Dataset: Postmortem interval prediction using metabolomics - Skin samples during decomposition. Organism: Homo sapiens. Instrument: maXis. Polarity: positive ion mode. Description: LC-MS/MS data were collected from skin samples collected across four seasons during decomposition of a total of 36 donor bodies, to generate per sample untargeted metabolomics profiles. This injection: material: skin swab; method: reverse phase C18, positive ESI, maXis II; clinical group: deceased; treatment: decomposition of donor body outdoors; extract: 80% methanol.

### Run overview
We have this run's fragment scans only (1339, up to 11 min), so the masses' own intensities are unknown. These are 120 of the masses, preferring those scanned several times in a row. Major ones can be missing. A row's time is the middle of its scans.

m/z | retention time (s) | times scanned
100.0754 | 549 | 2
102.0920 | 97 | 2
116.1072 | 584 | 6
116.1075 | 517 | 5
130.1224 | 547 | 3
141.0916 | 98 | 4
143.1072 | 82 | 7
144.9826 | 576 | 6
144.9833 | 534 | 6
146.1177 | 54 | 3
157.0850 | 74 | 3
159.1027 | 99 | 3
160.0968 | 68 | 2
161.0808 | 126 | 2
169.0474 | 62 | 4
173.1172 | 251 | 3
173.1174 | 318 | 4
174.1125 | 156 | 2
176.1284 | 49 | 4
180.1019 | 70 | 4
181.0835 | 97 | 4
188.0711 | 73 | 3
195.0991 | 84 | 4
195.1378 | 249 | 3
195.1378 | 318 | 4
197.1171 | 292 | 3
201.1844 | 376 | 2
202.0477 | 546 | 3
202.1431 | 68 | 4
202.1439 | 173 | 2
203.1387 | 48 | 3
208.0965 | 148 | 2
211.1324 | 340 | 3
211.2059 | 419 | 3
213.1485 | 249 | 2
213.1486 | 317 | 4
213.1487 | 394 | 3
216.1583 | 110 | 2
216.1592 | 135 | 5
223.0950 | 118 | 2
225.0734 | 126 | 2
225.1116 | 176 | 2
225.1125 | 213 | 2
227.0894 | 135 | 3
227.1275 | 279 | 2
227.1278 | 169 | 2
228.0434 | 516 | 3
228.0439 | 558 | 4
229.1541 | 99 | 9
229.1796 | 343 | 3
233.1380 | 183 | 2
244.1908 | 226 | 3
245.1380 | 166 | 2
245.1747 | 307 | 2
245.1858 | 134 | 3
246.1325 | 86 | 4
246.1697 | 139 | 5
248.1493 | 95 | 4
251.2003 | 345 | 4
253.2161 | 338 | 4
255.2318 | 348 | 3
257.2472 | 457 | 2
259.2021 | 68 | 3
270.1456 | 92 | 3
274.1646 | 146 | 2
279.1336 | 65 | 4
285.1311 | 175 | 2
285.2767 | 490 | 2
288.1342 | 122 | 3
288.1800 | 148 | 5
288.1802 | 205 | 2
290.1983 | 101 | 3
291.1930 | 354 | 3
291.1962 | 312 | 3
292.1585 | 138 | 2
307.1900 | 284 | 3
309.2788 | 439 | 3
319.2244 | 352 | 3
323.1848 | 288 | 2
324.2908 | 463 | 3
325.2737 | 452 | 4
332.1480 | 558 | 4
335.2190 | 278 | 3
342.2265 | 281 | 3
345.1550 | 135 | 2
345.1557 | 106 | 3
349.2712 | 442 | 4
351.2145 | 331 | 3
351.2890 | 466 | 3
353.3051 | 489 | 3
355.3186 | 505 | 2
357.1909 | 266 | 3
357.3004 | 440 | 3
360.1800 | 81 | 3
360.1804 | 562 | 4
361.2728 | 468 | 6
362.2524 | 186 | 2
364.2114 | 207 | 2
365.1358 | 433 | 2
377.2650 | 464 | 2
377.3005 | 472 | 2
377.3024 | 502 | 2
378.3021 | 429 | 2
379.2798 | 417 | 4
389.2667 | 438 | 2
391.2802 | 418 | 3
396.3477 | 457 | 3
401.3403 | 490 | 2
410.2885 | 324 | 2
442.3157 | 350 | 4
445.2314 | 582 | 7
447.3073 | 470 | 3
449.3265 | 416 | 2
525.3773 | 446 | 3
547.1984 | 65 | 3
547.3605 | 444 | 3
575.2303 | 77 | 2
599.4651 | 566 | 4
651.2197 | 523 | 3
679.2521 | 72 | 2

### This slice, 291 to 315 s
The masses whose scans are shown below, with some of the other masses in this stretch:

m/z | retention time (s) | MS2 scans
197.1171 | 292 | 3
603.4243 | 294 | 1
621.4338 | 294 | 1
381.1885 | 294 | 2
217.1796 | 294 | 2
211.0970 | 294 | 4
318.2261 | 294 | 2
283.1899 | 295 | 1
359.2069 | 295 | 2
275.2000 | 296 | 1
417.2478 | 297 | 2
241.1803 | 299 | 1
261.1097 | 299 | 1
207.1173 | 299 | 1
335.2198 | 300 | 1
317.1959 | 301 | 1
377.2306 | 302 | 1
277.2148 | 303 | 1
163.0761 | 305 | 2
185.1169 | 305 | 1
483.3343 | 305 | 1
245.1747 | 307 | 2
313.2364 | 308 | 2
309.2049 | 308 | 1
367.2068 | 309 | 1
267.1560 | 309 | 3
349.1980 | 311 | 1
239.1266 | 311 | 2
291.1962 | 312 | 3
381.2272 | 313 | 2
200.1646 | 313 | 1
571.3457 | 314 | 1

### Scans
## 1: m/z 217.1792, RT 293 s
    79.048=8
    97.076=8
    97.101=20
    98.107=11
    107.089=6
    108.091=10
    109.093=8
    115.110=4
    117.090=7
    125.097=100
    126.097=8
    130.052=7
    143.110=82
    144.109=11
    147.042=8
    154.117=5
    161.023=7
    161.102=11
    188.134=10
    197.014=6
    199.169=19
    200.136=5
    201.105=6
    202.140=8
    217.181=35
Best ion formula, uncertain: C12H25O3+. Much of the strong signal is not assigned to this ion.

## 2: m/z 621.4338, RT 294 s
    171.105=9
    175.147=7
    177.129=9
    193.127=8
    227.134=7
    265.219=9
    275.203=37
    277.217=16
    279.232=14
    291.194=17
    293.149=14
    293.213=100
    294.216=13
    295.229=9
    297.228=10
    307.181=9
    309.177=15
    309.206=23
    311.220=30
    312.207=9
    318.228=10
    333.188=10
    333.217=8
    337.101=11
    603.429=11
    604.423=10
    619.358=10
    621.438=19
Best ion formula, uncertain: C36H61O8+.
Peaks:
m/z 175.147 C13H19+
m/z 177.129 C12H17O+
m/z 265.219 C17H29O2+
m/z 275.203 C18H27O2+
m/z 277.217 C18H29O2+
m/z 279.232 C18H31O2+
m/z 291.194 C18H27O3+
m/z 293.213 C18H29O3+
m/z 295.229 C18H31O3+
m/z 309.206 C18H29O4+
m/z 311.220 C18H31O4+
m/z 603.429 C36H59O7+ (H2O lost)
m/z 621.438 C36H61O8+ (precursor)

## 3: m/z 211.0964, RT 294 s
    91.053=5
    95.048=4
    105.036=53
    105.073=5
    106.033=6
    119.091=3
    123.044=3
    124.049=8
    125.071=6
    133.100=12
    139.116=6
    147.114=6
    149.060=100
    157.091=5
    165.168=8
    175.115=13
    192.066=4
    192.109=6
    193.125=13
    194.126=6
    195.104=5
C11H15O4+; most likely C11H14O4 as [M+H]+. No structure assigned. A better scan would help confirm this.
Peaks:
m/z 91.053 C7H7+ (C4H8O4 lost)
m/z 95.048 C6H7O+ (C5H8O3 lost)
m/z 133.100 C10H13+ (CH2O4 lost)
m/z 149.060 C9H9O2+ (C2H6O2 lost)
Ranked candidates for C11H14O4 [M+H]+:
2-(2-Hydroxyethoxy)ethyl benzoate, O=C(OCCOCCO)c1ccccc1, p=22%
2-(methoxymethoxy)ethyl benzoate, COCOCCOC(=O)c1ccccc1, p=4%
not listed, p=74%

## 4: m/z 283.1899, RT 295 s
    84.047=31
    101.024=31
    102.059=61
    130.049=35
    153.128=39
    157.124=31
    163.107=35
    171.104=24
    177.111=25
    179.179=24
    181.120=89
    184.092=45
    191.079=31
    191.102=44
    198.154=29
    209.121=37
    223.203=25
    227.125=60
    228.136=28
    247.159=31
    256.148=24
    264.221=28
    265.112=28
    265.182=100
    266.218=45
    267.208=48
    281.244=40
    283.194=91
Best ion formula, uncertain: C16H27O4+. Much of the strong signal is not assigned to this ion.

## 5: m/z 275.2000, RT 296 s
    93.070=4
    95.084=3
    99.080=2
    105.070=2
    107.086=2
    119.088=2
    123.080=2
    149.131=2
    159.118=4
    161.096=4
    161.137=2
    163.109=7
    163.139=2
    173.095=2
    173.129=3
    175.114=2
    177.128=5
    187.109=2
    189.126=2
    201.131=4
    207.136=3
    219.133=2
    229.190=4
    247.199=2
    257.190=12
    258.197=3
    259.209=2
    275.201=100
The ion is C18H27O2+.
Peaks:
m/z 93.070 C7H9+ (C11H18O2 lost)
m/z 95.084 C7H11+ (C11H16O2 lost)
m/z 99.080 C6H11O+ (C12H16O lost)
m/z 105.070 C8H9+ (C10H18O2 lost)
m/z 107.086 C8H11+ (C10H16O2 lost)
m/z 123.080 C8H11O+ (C10H16O lost)
m/z 149.131 C11H17+ (C7H10O2 lost)
m/z 159.118 C12H15+ (C6H12O2 lost)
m/z 161.096 C11H13O+ (C7H14O lost)
m/z 173.095 C12H13O+ (C6H14O lost)
m/z 175.114 C12H15O+ (C6H12O lost)
m/z 177.128 C12H17O+ (C6H10O lost)
m/z 189.126 C13H17O+ (C5H10O lost)
m/z 207.136 C13H19O2+ (C5H8 lost)
m/z 257.190 C18H25O+ (H2O lost)
m/z 275.201 C18H27O2+ (precursor)

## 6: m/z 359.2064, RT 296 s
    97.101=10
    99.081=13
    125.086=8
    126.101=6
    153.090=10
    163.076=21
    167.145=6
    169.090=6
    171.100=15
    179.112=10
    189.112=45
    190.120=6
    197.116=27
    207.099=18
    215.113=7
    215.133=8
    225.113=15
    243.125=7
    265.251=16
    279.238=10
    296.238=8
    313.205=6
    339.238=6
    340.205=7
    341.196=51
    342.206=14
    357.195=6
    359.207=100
Neutral losses: H2O to 341.196. Low-mass fragments fit 167.145 C11H19O+, 97.101 C7H13+. Ranked ion formulas (unconfirmed): C19H27N4O3+, score 0.20.

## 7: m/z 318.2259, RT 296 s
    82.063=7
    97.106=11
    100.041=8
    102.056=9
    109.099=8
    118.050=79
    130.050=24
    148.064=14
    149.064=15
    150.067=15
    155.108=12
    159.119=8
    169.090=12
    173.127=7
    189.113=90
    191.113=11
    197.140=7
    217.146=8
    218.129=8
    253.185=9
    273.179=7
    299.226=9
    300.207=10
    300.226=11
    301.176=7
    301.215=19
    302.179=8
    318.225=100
Best ion formula, uncertain: C16H32NO5+. A better scan would help confirm this.
Peaks:
m/z 100.041 C4H6NO2+
m/z 102.056 C4H8NO2+
m/z 118.050 C4H8NO3+
m/z 130.050 C5H8NO3+ (C11H24O2 lost)
m/z 155.108 C9H15O2+ (C7H17NO3 lost)
m/z 189.113 C9H17O4+ (C7H15NO lost)
m/z 318.225 C16H32NO5+ (precursor)

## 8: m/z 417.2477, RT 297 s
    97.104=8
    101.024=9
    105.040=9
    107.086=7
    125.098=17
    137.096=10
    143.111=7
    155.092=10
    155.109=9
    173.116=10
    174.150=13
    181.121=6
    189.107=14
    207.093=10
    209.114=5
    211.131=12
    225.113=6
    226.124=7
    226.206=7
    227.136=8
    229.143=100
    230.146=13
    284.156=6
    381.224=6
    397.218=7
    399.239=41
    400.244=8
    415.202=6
Best ion formula, uncertain: C21H37O8+.
Peaks:
m/z 101.024 C4H5O3+
m/z 107.086 C8H11+
m/z 125.098 C8H13O+
m/z 137.096 C9H13O+
m/z 173.116 C9H17O3+
m/z 181.121 C11H17O2+
m/z 211.131 C12H19O3+
m/z 225.113 C12H17O4+ (C9H20O4 lost)
m/z 229.143 C12H21O4+ (C9H16O4 lost)
m/z 381.224 C21H33O6+ (2 H2O lost)
m/z 399.239 C21H35O7+ (H2O lost)

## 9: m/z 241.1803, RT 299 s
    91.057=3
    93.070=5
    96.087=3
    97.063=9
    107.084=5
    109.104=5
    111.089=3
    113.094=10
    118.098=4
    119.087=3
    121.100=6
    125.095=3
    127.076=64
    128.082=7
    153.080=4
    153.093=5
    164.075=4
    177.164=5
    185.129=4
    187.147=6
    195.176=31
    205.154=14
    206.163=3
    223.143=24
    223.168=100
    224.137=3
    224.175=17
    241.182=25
Best ion formula, uncertain: C14H25O3+.
Peaks:
m/z 93.070 C7H9+ (C7H16O3 lost)
m/z 97.063 C6H9O+ (C8H16O2 lost)
m/z 121.100 C9H13+ (C5H12O3 lost)
m/z 127.076 C7H11O2+ (C7H14O lost)
m/z 177.164 C13H21+ (CH2O2 + H2O lost)
m/z 187.147 C14H19+ (3 H2O lost)
m/z 195.176 C13H23O+ (CH2O2 lost)
m/z 223.168 C14H23O2+ (H2O lost)
m/z 241.182 C14H25O3+ (precursor)

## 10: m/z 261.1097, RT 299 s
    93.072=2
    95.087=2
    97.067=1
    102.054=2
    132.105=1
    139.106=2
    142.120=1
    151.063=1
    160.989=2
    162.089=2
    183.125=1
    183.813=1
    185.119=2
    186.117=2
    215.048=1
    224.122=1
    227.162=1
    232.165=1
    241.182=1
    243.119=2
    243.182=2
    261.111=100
Best ion formula, uncertain: C13H18NaO4+. This ion alone may not settle the call.

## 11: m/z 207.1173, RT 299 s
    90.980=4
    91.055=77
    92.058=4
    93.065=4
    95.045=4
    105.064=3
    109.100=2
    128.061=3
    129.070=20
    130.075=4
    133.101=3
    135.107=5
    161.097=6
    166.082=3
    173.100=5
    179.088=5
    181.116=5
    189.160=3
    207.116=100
The ion is C16H15+. A better scan would help confirm this.
Peaks:
m/z 91.055 C7H7+ (C9H8 lost)
m/z 129.070 C10H9+ (C6H6 lost)
m/z 207.116 C16H15+ (precursor)

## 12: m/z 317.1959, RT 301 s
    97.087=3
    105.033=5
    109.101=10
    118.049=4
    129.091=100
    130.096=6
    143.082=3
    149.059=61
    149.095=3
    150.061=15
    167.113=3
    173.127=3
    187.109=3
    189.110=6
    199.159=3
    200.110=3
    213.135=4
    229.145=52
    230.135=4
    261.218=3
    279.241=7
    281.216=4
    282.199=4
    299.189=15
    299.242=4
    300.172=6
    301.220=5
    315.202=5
Neutral losses: H2O to 299.189. Ranked ion formulas (unconfirmed): C17H25N4O2+, score 0.73; C15H30N2O3P+, score 0.12. The first would be C17H24N4O2 as [M+H]+. Assuming C17H25N4O2+: assigned ions: 300.172 C17H22N3O2+, 299.189 C17H23N4O+, 229.145 C13H17N4+, 213.135 C9H17N4O2+, 149.059 C9H9O2+, 129.091 C7H13O2+, 109.101 C8H13+, 105.033 C7H5O+.

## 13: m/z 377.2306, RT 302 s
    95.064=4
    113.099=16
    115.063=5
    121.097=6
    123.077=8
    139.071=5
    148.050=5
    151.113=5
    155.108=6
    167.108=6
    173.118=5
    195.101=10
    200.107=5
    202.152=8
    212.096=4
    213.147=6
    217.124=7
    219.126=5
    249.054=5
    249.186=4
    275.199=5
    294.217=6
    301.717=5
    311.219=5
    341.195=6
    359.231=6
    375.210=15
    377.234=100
Best ion formula, uncertain: C22H33O5+.

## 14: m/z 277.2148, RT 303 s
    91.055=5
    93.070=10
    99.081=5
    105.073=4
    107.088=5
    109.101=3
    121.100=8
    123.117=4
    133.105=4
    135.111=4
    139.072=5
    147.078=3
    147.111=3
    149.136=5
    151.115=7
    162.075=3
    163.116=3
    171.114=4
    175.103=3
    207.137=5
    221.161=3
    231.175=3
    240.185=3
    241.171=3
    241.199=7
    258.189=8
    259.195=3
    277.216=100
Best ion formula, uncertain: C18H29O2+.

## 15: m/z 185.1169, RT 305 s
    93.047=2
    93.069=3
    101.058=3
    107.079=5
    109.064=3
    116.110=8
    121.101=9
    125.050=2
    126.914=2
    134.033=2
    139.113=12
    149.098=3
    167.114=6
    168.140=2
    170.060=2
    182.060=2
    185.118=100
C10H17O3+; most likely C10H16O3 as [M+H]+. No structure assigned.

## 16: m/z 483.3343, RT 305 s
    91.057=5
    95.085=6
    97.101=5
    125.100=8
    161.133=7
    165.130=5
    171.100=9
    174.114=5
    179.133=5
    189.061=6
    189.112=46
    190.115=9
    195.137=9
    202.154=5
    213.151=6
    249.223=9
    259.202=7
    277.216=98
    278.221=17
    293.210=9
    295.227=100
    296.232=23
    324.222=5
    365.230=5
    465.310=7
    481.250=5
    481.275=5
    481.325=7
Best ion formula, uncertain: C27H47O7+. The call may need more than this one scan.
Peaks:
m/z 95.085 C7H11+
m/z 97.101 C7H13+
m/z 161.133 C12H17+
m/z 171.100 C9H15O3+
m/z 189.112 C9H17O4+
m/z 195.137 C12H19O2+
m/z 213.151 C12H21O3+
m/z 249.223 C17H29O+
m/z 277.216 C18H29O2+
m/z 293.210 C18H29O3+ (C9H18O4 lost)
m/z 295.227 C18H31O3+ (C9H16O4 lost)
m/z 365.230 C21H33O5+ (C6H14O2 lost)

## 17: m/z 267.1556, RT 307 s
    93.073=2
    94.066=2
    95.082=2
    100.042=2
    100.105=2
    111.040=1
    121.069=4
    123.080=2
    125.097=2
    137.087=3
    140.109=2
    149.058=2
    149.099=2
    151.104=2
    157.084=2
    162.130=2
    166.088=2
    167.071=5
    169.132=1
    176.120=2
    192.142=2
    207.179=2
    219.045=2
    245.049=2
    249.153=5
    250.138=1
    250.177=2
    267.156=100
Best ion formula, uncertain: C15H23O4+. A better scan would help confirm this.

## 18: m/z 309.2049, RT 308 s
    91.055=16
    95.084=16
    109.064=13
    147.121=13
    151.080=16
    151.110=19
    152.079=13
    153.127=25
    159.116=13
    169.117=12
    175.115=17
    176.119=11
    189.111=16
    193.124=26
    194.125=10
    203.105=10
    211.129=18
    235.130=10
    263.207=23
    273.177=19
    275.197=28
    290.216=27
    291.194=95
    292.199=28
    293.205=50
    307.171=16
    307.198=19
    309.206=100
Best ion formula, uncertain: C18H29O4+.

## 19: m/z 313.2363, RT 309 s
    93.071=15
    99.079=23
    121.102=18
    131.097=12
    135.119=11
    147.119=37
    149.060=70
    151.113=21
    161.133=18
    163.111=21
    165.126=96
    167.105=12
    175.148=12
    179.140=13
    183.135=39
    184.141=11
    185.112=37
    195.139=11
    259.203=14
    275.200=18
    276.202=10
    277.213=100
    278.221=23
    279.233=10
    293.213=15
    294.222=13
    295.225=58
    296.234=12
The ion is C18H33O4+.
Peaks:
m/z 93.071 C7H9+
m/z 99.079 C6H11O+
m/z 121.102 C9H13+ (C9H20O4 lost)
m/z 135.119 C10H15+ (C8H18O4 lost)
m/z 147.119 C11H15+
m/z 149.060 C9H9O2+
m/z 151.113 C10H15O+ (C8H18O3 lost)
m/z 161.133 C12H17+
m/z 163.111 C11H15O+
m/z 165.126 C11H17O+ (C7H16O3 lost)
m/z 167.105 C10H15O2+ (C8H18O2 lost)
m/z 195.139 C12H19O2+ (C6H14O2 lost)
m/z 259.203 C18H27O+ (3 H2O lost)
m/z 295.225 C18H31O3+ (H2O lost)

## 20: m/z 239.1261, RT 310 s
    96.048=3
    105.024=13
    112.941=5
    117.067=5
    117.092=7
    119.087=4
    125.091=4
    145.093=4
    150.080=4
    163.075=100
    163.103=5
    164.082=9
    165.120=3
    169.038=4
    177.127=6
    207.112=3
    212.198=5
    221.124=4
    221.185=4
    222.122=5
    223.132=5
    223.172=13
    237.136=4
C13H19O4+; most likely C13H18O4 as [M+H]+. No structure assigned. A better scan would help confirm this.
Peaks:
m/z 117.092 C6H13O2+ (C7H6O2 lost)
m/z 163.075 C10H11O2+ (C3H8O2 lost)
m/z 177.127 C12H17O+ (CH2O3 lost)

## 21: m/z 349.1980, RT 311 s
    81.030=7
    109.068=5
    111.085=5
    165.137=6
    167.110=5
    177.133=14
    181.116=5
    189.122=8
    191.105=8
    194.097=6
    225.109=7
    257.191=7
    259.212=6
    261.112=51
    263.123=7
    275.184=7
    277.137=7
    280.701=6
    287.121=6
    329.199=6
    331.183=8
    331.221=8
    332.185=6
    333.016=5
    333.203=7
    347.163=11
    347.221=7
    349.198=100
Best ion formula, uncertain: C20H29O5+. A better scan would help confirm this.

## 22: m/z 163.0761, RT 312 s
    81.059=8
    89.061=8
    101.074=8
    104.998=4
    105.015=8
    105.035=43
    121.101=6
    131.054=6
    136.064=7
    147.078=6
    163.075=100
The ion is C10H11O2+. A better scan would help confirm this.

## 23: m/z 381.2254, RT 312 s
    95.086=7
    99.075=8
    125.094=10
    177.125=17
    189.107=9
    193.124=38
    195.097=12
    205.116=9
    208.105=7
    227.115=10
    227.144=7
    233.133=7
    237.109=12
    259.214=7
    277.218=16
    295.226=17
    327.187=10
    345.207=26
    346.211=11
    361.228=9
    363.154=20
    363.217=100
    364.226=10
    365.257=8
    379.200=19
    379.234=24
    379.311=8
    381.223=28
Neutral losses: H2O to 363.217, 2 H2O to 345.207, C3H2O3 to 295.226. Low-mass fragments fit 95.086 C7H11+.

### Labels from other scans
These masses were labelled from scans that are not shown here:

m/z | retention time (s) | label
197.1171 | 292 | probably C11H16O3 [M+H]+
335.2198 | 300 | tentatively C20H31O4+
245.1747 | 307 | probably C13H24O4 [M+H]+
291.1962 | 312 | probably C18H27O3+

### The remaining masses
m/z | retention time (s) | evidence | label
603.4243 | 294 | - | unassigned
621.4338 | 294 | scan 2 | tentatively C36H61O8+
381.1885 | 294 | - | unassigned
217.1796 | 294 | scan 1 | tentatively C12H25O3+ (the spectrum may be mixed)
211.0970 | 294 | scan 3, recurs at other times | probably C11H14O4 [M+H]+ (perhaps background, or a peak's tail)
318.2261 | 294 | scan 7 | tentatively C16H32NO5+
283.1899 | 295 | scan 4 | tentatively C16H27O4+ (the spectrum may be mixed)
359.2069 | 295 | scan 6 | unassigned
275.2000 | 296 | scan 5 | C18H27O2+
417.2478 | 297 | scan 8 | tentatively C21H37O8+
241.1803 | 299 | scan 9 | tentatively C14H25O3+
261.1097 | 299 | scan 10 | tentatively C13H18NaO4+
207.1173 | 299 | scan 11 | probably C16H15+
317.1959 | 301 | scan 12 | unassigned
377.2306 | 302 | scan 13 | tentatively C22H33O5+
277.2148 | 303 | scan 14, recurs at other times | tentatively C18H29O2+ (perhaps background, or a peak's tail)
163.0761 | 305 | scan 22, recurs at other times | probably C10H11O2+ (perhaps background, or a peak's tail)
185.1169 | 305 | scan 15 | probably C10H16O3 [M+H]+
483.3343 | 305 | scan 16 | tentatively C27H47O7+
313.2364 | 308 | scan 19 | C18H33O4+
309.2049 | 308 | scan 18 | tentatively C18H29O4+
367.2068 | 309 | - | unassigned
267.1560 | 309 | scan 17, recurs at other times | tentatively C15H23O4+ (perhaps background, or a peak's tail)
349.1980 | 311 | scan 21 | tentatively C20H29O5+
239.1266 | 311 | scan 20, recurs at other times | probably C13H18O4 [M+H]+ (perhaps background, or a peak's tail)
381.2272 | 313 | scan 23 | unassigned
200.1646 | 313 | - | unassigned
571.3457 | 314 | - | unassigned